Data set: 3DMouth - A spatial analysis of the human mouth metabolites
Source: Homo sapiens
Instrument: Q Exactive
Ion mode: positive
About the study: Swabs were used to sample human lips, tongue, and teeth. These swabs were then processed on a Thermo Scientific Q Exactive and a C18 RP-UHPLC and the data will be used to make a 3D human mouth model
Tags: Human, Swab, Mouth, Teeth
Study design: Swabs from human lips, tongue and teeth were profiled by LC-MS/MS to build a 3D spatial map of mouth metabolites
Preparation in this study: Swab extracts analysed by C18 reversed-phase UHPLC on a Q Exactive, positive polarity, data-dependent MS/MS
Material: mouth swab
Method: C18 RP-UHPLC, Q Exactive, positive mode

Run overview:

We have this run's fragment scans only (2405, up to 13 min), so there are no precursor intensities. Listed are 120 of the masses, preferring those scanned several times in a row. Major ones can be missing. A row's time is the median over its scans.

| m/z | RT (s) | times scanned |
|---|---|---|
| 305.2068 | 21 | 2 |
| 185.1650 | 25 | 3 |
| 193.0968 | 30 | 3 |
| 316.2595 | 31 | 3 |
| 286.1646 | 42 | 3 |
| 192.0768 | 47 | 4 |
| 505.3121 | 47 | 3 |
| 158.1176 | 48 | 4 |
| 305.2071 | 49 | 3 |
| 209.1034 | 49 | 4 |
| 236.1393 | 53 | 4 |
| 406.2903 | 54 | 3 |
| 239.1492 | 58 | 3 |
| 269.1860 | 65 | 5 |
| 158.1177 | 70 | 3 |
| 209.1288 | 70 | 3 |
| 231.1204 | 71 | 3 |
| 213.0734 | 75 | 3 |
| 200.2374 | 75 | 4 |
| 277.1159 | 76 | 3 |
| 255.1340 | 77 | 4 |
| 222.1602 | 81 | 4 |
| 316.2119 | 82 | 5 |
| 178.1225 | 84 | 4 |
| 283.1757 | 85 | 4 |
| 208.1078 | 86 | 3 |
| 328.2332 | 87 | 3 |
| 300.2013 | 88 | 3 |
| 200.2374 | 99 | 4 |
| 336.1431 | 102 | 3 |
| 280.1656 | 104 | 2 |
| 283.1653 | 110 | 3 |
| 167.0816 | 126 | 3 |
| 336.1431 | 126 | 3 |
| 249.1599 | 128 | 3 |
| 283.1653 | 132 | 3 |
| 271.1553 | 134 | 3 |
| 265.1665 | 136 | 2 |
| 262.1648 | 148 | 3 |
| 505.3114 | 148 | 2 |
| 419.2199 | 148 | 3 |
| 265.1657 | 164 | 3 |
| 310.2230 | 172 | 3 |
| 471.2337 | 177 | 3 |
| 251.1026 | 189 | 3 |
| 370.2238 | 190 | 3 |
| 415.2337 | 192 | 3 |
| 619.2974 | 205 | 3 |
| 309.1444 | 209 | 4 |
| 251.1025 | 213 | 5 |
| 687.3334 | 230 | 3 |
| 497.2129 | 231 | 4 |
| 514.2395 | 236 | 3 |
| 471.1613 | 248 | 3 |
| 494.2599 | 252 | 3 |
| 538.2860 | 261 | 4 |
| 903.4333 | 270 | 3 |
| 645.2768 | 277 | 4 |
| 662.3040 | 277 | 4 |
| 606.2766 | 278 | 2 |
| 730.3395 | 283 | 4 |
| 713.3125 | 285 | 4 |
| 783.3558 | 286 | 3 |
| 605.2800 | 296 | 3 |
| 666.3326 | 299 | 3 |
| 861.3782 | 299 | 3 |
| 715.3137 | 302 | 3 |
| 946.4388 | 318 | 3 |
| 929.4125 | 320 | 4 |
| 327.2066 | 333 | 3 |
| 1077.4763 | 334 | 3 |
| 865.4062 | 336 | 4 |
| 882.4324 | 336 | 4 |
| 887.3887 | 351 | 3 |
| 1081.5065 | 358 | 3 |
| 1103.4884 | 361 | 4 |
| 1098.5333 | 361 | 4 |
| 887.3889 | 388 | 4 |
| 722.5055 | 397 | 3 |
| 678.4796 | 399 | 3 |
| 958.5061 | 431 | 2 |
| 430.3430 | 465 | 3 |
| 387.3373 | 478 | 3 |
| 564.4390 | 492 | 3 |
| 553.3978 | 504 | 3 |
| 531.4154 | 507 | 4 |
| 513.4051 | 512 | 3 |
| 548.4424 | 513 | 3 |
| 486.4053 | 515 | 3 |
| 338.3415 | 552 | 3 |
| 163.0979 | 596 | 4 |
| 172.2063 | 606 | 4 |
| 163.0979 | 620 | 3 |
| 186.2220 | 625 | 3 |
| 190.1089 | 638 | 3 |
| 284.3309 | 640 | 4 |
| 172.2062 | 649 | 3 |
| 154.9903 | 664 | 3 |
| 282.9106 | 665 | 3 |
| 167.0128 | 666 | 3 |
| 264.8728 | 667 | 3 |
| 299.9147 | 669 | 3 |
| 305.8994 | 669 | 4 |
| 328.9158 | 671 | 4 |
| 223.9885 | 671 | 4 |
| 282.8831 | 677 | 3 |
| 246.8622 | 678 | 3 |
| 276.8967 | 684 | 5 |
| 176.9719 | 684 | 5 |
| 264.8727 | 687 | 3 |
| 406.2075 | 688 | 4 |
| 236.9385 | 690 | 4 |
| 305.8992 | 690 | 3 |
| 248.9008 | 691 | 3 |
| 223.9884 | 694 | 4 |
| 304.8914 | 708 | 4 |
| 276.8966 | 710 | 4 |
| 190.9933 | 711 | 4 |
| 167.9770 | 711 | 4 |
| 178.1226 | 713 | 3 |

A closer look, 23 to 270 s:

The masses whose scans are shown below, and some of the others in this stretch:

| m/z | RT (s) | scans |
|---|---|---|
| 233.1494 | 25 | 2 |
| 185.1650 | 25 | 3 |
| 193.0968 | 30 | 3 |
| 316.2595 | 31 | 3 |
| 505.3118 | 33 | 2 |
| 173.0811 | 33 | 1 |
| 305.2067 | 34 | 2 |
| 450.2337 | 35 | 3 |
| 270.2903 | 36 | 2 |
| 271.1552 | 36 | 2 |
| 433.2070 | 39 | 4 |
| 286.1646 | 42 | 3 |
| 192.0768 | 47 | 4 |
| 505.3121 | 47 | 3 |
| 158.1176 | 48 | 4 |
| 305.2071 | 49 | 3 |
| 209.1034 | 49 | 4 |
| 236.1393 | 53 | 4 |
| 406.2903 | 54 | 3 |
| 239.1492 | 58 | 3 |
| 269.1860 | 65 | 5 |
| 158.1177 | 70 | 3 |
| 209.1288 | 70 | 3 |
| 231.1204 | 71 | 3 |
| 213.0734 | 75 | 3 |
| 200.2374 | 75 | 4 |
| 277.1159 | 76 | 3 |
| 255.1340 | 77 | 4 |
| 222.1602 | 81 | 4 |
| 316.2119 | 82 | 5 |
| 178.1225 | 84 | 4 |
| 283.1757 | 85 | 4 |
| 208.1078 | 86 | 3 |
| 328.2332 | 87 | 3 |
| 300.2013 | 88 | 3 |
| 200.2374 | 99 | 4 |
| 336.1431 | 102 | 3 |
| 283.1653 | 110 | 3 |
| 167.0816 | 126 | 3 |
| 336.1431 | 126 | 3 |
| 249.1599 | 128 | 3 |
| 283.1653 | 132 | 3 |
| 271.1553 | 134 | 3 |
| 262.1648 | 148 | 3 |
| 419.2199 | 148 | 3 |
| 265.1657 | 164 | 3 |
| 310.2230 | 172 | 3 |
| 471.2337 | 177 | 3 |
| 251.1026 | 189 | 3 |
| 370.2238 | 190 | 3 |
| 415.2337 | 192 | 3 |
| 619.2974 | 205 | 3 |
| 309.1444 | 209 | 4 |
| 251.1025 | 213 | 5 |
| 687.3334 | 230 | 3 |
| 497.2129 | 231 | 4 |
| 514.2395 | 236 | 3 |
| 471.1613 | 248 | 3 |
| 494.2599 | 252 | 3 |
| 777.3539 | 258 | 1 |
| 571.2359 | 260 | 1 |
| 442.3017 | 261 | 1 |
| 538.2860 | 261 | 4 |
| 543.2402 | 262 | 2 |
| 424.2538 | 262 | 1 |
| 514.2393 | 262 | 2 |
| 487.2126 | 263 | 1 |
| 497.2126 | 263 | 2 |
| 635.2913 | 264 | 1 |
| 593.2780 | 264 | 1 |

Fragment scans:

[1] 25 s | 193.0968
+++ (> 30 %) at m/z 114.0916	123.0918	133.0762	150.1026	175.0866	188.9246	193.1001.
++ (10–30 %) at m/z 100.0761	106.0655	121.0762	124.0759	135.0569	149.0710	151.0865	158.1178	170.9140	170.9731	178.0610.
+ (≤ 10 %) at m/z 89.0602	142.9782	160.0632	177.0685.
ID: Precursor loses H2O to 175.0866, C2H2O to 151.0865, C2H4O2 to 133.0762. Small ions: 106.0655 C7H8N+, 89.0602 C4H9O2+. Formula: undetermined. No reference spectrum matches.

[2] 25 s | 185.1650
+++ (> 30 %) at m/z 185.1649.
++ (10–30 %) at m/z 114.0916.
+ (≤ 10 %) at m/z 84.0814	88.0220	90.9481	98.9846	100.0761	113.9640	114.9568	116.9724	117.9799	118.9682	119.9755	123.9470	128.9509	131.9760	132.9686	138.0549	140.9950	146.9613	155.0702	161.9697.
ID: Tentative composition C10H21N2O+.

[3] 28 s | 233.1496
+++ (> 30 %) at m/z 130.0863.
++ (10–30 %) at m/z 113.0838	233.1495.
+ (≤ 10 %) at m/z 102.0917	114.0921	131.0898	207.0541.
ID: Ion C10H21N2O4+, likely [M+H]+ of C10H20N2O4; structure open.
Possible structures for C10H20N2O4 [M+H]+ (probability): [O-][N+]1(CC[N+]2([O-])CCOCC2)CCOCC1 (in silico): 0.12; other: 0.88
Assigned peaks: 102.0917 C5H12NO+; 114.0921 C6H12NO+; 130.0863 C6H12NO2+; 233.1495 precursor

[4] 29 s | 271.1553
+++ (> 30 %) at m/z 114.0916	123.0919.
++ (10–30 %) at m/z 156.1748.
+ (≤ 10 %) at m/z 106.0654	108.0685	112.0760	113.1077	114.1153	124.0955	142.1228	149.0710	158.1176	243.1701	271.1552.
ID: Tentative composition C15H19N4O+.
Possible structures for C15H18N4O [M+H]+ (probability): 1,3-bis(5-amino-2-methylphenyl)urea, Cc1ccc(N)cc1NC(=O)Nc1cc(N)ccc1C: 0.45; 1,3-bis(3-amino-4-methylphenyl)urea, Cc1ccc(NC(=O)Nc2ccc(C)c(N)c2)cc1N: 0.05; 1,3-bis(3-amino-2-methylphenyl)urea, Cc1c(N)cccc1NC(=O)Nc1cccc(N)c1C: 0.03; other: 0.47
Assigned peaks: 106.0654 C7H8N+; 112.0760 C6H10NO+; 113.1077 C6H13N2+; 114.0916 C6H12NO+; 123.0919 C7H11N2+; 149.0710 C8H9N2O+; 271.1552 precursor

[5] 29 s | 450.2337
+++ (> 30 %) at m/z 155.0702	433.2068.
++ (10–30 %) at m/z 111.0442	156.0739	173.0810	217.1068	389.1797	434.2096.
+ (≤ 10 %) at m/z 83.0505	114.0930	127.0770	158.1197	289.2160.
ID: [M+NH4]+ of C20H32O10, probably 1,4,7,14,17,20-hexaoxacyclohexacosane-8,13,21,26-tetrone, O=C1CCCCC(=O)OCCOCCOC(=O)CCCCC(=O)OCCOCCO1. Likely class: Carboxylic acids and derivatives.
Possible structures for C20H32O10 [M+NH4]+ (probability): 1,4,7,14,17,20-hexaoxacyclohexacosane-8,13,21,26-tetrone, O=C1CCCCC(=O)OCCOCCOC(=O)CCCCC(=O)OCCOCCO1: 0.74; other: 0.26
Assigned peaks: 83.0505 C5H7O+; 111.0442 C6H7O2+; 127.0770 C7H11O2+; 217.1068 C10H17O5+; 289.2160 C19H29O2+; 389.1797 C18H29O9+; 433.2068 C20H33O10+

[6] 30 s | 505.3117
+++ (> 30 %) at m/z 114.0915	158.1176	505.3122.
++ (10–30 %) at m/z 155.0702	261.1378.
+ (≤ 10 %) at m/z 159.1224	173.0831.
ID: Tentative composition C24H45N2O9+.
Assigned peaks: 114.0915 C6H12NO+; 158.1176 C8H16NO2+; 261.1378 C18H17N2+; 505.3122 precursor

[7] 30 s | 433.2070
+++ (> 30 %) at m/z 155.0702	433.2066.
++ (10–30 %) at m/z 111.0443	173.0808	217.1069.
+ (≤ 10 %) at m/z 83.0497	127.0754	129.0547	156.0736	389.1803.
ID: Tentatively 1,4,7,14,17,20-hexaoxacyclohexacosane-8,13,21,26-tetrone, O=C1CCCCC(=O)OCCOCCOC(=O)CCCCC(=O)OCCOCCO1 (C20H32O10, [M+H]+).
Possible structures for C20H32O10 [M+H]+ (probability): 1,4,7,14,17,20-hexaoxacyclohexacosane-8,13,21,26-tetrone, O=C1CCCCC(=O)OCCOCCOC(=O)CCCCC(=O)OCCOCCO1: 0.67; other: 0.33
Assigned peaks: 83.0497 C5H7O+; 111.0443 C6H7O2+; 127.0754 C7H11O2+; 129.0547 C6H9O3+; 217.1069 C10H17O5+; 389.1803 C18H29O9+; 433.2066 precursor

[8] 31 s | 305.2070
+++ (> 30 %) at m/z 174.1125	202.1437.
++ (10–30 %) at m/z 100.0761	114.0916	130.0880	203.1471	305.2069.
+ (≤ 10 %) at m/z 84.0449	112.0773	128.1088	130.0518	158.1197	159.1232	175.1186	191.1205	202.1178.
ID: Small ions: 130.0880 C6H12NO2+, 112.0773 C6H10NO+, 84.0449 C4H6NO+. Ranked ion formulas (unconfirmed): C14H29N2O5+ 0.39. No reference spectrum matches.

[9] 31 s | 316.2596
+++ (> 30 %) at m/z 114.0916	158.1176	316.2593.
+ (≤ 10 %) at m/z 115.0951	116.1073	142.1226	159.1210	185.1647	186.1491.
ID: Ranked ion formulas (unconfirmed): C16H34N3O3+ 0.51. If right, neutral C16H33N3O3, [M+H]+. Assuming C16H34N3O3+: assigned product ions: 186.1491 C10H20NO2+, 185.1647 C10H21N2O+, 158.1176 C8H16NO2+, 116.1073 C6H14NO+, 114.0916 C6H12NO+. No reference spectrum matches.

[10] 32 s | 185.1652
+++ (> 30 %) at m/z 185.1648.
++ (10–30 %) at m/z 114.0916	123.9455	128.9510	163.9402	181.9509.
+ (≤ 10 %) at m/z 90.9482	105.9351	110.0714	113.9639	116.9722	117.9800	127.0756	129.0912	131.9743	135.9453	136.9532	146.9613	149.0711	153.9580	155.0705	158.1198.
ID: Tentative composition C10H21N2O+.

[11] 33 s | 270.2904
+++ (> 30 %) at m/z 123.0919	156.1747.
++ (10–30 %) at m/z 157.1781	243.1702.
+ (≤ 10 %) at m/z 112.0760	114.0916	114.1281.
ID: Tentative composition C16H36N3+.
Assigned peaks: 156.1747 C10H22N+

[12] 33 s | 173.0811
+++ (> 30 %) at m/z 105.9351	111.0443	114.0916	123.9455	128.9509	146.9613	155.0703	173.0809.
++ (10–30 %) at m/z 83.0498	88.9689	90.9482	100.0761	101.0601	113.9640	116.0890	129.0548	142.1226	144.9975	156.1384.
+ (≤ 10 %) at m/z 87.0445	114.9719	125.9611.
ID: The ion is C8H13O4+. This scan alone may not settle the call. Some main peaks are unassigned, so the spectrum may be mixed.

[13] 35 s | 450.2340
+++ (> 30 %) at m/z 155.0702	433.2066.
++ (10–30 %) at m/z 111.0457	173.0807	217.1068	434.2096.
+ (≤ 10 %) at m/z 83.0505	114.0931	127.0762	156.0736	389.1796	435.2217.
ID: [M+NH4]+ of C20H32O10, probably 1,4,7,14,17,20-hexaoxacyclohexacosane-8,13,21,26-tetrone, O=C1CCCCC(=O)OCCOCCOC(=O)CCCCC(=O)OCCOCCO1. Likely class: Carboxylic acids and derivatives.
Possible structures for C20H32O10 [M+NH4]+ (probability): 1,4,7,14,17,20-hexaoxacyclohexacosane-8,13,21,26-tetrone, O=C1CCCCC(=O)OCCOCCOC(=O)CCCCC(=O)OCCOCCO1: 0.74; other: 0.26
Assigned peaks: 111.0457 C6H7O2+; 217.1068 C10H17O5+; 389.1796 C18H29O9+; 433.2066 C20H33O10+

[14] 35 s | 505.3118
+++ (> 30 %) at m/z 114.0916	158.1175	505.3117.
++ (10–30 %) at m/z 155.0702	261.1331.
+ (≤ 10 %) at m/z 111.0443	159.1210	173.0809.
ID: Tentative composition C24H45N2O9+.
Assigned peaks: 114.0916 C6H12NO+; 158.1175 C8H16NO2+; 261.1331 C12H21O6+; 505.3117 precursor

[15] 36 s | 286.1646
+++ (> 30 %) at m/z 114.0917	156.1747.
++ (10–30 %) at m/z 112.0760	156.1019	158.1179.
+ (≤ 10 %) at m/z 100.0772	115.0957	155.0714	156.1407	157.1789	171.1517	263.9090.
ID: Ranked ion formulas (unconfirmed): C14H24NO5+ 0.61. Assuming C14H24NO5+: peaks explained: 158.1179 C8H16NO2+, 156.1747 C10H22N+, 156.1019 C8H14NO2+, 114.0917 C6H12NO+, 112.0760 C6H10NO+, 100.0772 C5H10NO+. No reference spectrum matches.

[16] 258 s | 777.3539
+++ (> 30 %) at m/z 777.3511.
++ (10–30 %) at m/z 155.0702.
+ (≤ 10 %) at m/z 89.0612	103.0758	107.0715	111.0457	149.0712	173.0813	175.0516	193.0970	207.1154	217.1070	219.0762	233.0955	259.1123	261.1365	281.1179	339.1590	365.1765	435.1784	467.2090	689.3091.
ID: Ion C36H57O18+, likely [2M+H]+ of C18H28O9; structure open. This ion alone may not settle the call.
Assigned peaks: 89.0612 C4H9O2+; 103.0758 C5H11O2+; 107.0715 C4H11O3+; 111.0457 C6H7O2+; 217.1070 C10H17O5+; 233.0955 C17H13O+; 259.1123 C19H15O+; 261.1365 C12H21O6+; 281.1179 C18H17O3+; 339.1590 C21H23O4+; 365.1765 C23H25O4+; 689.3091 C32H49O16+; 777.3511 precursor

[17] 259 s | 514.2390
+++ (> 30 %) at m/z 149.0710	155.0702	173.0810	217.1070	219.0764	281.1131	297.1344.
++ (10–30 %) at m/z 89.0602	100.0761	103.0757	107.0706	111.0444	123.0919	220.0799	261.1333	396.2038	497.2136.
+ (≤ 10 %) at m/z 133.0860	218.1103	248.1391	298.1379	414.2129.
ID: Precursor loses NH3 to 497.2136. Small ions: 107.0706 C4H11O3+, 89.0602 C4H9O2+. Commonly read as 89.0602 (polyethylene glycol unit), though other structures fit. Ranked ion formulas (unconfirmed): C27H36N3O5S+ 0.38; C23H36N3O10+ 0.28. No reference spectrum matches.

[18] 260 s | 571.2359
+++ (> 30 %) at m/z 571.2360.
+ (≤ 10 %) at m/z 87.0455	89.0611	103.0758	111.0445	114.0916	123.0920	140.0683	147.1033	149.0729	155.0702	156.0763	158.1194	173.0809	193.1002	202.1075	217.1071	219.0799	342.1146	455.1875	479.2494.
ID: Small ions: 158.1194 C8H16NO2+, 123.0920 C7H11N2+, 89.0611 C4H9O2+, 87.0455 C4H7O2+. Commonly read as 89.0611 (polyethylene glycol unit), though other structures fit. Formula: undetermined. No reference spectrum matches.

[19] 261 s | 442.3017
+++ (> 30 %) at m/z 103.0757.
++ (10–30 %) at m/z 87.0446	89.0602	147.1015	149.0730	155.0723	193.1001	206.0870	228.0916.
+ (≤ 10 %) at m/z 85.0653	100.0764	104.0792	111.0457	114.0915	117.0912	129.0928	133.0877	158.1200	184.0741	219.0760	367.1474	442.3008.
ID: Ion C20H44NO9+, likely [M+NH4]+ of C20H40O9; structure open.
Possible structures for C20H40O9 [M+NH4]+ (probability): C=CCOCCOCCOCCOCCOCCOCCOCCOCCOC: 0.44; COCCOCCOCCOCCOCCOCCOCCC(=O)OC(C)(C)C: 0.04; C=C(C)OCCOCCOCCOCCOCCOCCOCCOCCOC (in silico): 0.03; other: 0.49
Assigned peaks: 85.0653 C5H9O+; 87.0446 C4H7O2+; 89.0602 C4H9O2+; 103.0757 C5H11O2+; 111.0457 C6H7O2+; 117.0912 C6H13O2+; 129.0928 C7H13O2+; 133.0877 C6H13O3+; 147.1015 C7H15O3+; 193.1001 C15H13+; 442.3008 precursor

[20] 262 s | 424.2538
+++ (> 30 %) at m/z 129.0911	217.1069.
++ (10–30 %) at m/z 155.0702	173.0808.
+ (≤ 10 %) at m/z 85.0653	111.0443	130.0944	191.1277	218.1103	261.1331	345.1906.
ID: Ion C19H38NO9+, likely [M+NH4]+ of C19H34O9; structure open.
Assigned peaks: 85.0653 C5H9O+; 111.0443 C6H7O2+; 129.0911 C7H13O2+; 191.1277 C9H19O4+; 217.1069 C10H17O5+; 261.1331 C12H21O6+

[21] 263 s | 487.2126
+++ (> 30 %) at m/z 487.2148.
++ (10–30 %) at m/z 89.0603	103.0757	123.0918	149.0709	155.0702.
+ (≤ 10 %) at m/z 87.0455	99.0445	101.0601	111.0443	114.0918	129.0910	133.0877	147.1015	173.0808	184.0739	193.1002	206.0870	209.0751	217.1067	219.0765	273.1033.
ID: Ion C21H36NaO11+, likely [M+Na]+ of C21H36O11; structure open. This ion alone may not settle the call.
Assigned peaks: 87.0455 C4H7O2+; 89.0603 C4H9O2+; 99.0445 C5H7O2+; 101.0601 C5H9O2+; 103.0757 C5H11O2+; 111.0443 C6H7O2+; 129.0910 C7H13O2+; 133.0877 C6H13O3+; 147.1015 C7H15O3+; 487.2148 precursor

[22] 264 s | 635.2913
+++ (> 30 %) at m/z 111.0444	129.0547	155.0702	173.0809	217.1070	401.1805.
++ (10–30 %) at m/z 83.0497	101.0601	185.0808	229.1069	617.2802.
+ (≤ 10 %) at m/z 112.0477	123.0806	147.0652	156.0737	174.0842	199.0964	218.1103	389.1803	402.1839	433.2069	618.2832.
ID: Ion C29H47O15+, likely [M+H]+ of C29H46O15; structure open.
Assigned peaks: 83.0497 C5H7O+; 101.0601 C5H9O2+; 111.0444 C6H7O2+; 123.0806 C8H11O+; 129.0547 C6H9O3+; 147.0652 C6H11O4+; 185.0808 C9H13O4+; 199.0964 C10H15O4+; 217.1070 C10H17O5+; 229.1069 C11H17O5+; 389.1803 C18H29O9+; 401.1805 C19H29O9+; 433.2069 C20H33O10+; 617.2802 C29H45O14+

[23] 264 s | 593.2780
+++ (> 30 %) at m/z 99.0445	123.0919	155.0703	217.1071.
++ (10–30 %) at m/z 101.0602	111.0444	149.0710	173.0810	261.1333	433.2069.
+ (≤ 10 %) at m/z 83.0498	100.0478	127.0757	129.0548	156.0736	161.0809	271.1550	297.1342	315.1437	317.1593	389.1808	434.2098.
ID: Tentative composition C27H45O14+. This ion alone may not settle the call.
Assigned peaks: 83.0498 C5H7O+; 99.0445 C5H7O2+; 101.0602 C5H9O2+; 111.0444 C6H7O2+; 129.0548 C6H9O3+; 161.0809 C7H13O4+; 217.1071 C10H17O5+; 261.1333 C12H21O6+; 271.1550 C14H23O5+; 297.1342 C15H21O6+; 315.1437 C15H23O7+; 317.1593 C15H25O7+; 389.1808 C18H29O9+; 433.2069 C20H33O10+

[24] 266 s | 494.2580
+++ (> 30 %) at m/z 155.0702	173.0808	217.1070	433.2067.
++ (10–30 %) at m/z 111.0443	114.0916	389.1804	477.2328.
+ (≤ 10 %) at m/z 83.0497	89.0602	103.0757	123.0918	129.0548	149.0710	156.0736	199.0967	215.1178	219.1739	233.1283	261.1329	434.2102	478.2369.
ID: Tentative composition C22H40NO11+.
Assigned peaks: 83.0497 C5H7O+; 89.0602 C4H9O2+; 111.0443 C6H7O2+; 129.0548 C6H9O3+; 199.0967 C10H15O4+; 217.1070 C10H17O5+; 219.1739 C15H23O+; 261.1329 C12H21O6+; 389.1804 C18H29O9+; 433.2067 C20H33O10+; 477.2328 C22H37O11+

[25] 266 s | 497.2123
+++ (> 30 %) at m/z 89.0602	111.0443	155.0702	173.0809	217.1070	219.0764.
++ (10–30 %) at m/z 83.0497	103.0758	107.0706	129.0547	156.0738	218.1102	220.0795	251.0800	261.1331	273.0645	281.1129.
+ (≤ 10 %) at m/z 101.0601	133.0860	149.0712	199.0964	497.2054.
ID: Probably not a sample metabolite as such: magnesium adduct ion, MgC17H37N4O9S+.

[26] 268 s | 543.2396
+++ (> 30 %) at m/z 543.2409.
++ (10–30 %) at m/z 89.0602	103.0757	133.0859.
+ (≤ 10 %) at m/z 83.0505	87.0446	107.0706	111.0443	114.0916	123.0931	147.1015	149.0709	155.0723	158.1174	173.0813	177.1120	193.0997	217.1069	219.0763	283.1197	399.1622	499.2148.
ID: Ion C24H40NaO12+, likely [M+Na]+ of C24H40O12; structure open. Likely class: Carboxylic acids and derivatives. This ion alone may not settle the call.
Assigned peaks: 83.0505 C5H7O+; 87.0446 C4H7O2+; 89.0602 C4H9O2+; 103.0757 C5H11O2+; 107.0706 C4H11O3+; 111.0443 C6H7O2+; 133.0859 C6H13O3+; 147.1015 C7H15O3+; 177.1120 C8H17O4+; 283.1197 C14H19O6+; 399.1622 C17H28NaO9+; 543.2409 precursor

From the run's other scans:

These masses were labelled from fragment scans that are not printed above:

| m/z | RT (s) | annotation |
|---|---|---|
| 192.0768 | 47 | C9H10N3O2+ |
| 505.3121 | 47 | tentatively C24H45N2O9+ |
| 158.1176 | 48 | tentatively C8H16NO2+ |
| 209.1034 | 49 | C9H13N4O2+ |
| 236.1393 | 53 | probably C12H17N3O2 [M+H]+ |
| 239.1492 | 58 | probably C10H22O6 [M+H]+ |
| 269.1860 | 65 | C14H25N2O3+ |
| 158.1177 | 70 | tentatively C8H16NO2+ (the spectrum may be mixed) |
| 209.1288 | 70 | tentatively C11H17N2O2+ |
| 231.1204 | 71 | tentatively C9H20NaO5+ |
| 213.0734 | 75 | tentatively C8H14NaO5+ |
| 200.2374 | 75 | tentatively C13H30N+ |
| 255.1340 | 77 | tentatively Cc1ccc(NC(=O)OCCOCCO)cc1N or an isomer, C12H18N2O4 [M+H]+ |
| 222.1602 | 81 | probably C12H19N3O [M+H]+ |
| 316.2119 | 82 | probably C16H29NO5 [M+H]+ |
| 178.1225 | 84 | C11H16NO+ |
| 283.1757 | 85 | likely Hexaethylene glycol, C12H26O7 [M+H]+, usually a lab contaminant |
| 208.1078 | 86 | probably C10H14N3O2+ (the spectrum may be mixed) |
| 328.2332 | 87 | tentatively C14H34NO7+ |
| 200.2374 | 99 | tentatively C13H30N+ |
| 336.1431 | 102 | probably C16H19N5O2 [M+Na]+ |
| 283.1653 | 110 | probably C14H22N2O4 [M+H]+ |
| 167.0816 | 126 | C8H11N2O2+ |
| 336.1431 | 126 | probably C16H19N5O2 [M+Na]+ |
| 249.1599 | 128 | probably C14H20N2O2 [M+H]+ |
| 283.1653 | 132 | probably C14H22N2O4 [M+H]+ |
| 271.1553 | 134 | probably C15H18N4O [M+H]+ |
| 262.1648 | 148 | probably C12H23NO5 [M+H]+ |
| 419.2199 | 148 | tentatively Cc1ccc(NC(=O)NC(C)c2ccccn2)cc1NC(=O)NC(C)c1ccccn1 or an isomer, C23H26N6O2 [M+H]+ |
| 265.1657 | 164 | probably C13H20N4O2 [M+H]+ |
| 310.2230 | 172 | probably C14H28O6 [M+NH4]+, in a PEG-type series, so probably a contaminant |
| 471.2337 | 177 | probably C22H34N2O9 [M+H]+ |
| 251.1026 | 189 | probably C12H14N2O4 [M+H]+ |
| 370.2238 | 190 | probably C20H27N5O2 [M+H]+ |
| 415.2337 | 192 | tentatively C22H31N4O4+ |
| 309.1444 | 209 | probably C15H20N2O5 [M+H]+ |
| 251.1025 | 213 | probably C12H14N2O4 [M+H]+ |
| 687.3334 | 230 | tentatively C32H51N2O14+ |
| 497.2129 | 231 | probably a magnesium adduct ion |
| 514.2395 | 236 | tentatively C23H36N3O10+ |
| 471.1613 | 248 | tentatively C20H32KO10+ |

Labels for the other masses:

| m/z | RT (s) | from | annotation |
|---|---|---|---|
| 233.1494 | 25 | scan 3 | probably C10H20N2O4 [M+H]+ |
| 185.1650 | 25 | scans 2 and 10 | tentatively C10H21N2O+ |
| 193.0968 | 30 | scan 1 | unassigned |
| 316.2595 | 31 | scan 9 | unassigned |
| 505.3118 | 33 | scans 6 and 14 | tentatively C24H45N2O9+ |
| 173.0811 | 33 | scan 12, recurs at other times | probably C8H13O4+ (the spectrum may be mixed) (perhaps background, or a peak's tail) |
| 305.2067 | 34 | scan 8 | unassigned |
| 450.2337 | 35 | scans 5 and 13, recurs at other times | likely 1,4,7,14,17,20-hexaoxacyclohexacosane-8,13,21,26-tetrone, C20H32O10 [M+NH4]+, usually a lab contaminant (perhaps background, or a peak's tail) |
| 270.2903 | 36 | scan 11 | tentatively C16H36N3+ |
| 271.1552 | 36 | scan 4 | tentatively C15H19N4O+ |
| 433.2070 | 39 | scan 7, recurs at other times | tentatively 1,4,7,14,17,20-hexaoxacyclohexacosane-8,13,21,26-tetrone, C20H32O10 [M+H]+, usually a lab contaminant (perhaps background, or a peak's tail) |
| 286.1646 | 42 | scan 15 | unassigned |
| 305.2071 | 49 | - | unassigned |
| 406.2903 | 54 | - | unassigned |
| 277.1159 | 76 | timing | probably [M+Na]+ of the molecule that gives 255.1340 (tentatively Cc1ccc(NC(=O)OCCOCCO)cc1N or an isomer) |
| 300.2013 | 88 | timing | probably [M+NH4]+ of the molecule that gives 283.1757 (likely Hexaethylene glycol), usually a lab contaminant |
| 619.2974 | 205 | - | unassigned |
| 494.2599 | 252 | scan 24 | tentatively C22H40NO11+ |
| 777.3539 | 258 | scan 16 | probably C18H28O9 [2M+H]+ |
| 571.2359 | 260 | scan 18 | unassigned |
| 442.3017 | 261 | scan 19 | probably C20H40O9 [M+NH4]+, in a PEG-type series, so probably a contaminant |
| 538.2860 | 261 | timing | probably [M+NH4]+ of the molecule that gives 543.2402 (C24H40O12) |
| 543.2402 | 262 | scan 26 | probably C24H40O12 [M+Na]+ |
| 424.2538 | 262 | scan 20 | probably C19H34O9 [M+NH4]+ |
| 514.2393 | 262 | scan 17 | unassigned |
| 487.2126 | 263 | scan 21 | probably C21H36O11 [M+Na]+ |
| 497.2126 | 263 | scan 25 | probably a magnesium adduct ion |
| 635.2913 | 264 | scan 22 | probably C29H46O15 [M+H]+ |
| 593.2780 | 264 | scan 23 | tentatively C27H45O14+ |

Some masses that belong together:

- At 77 s, 2 masses probably come from one molecule, tentatively Cc1ccc(NC(=O)OCCOCCO)cc1N or an isomer (C12H18N2O4): 255.1340 [M+H]+ and 277.1159 [M+Na]+.
- At 85 s, 2 masses probably come from one molecule, likely Hexaethylene glycol (C12H26O7), usually a lab contaminant: 283.1757 [M+H]+ and 300.2013 [M+NH4]+.
- At 262 s, 2 masses probably come from one molecule, C24H40O12: 543.2402 [M+Na]+ and 538.2860 [M+NH4]+.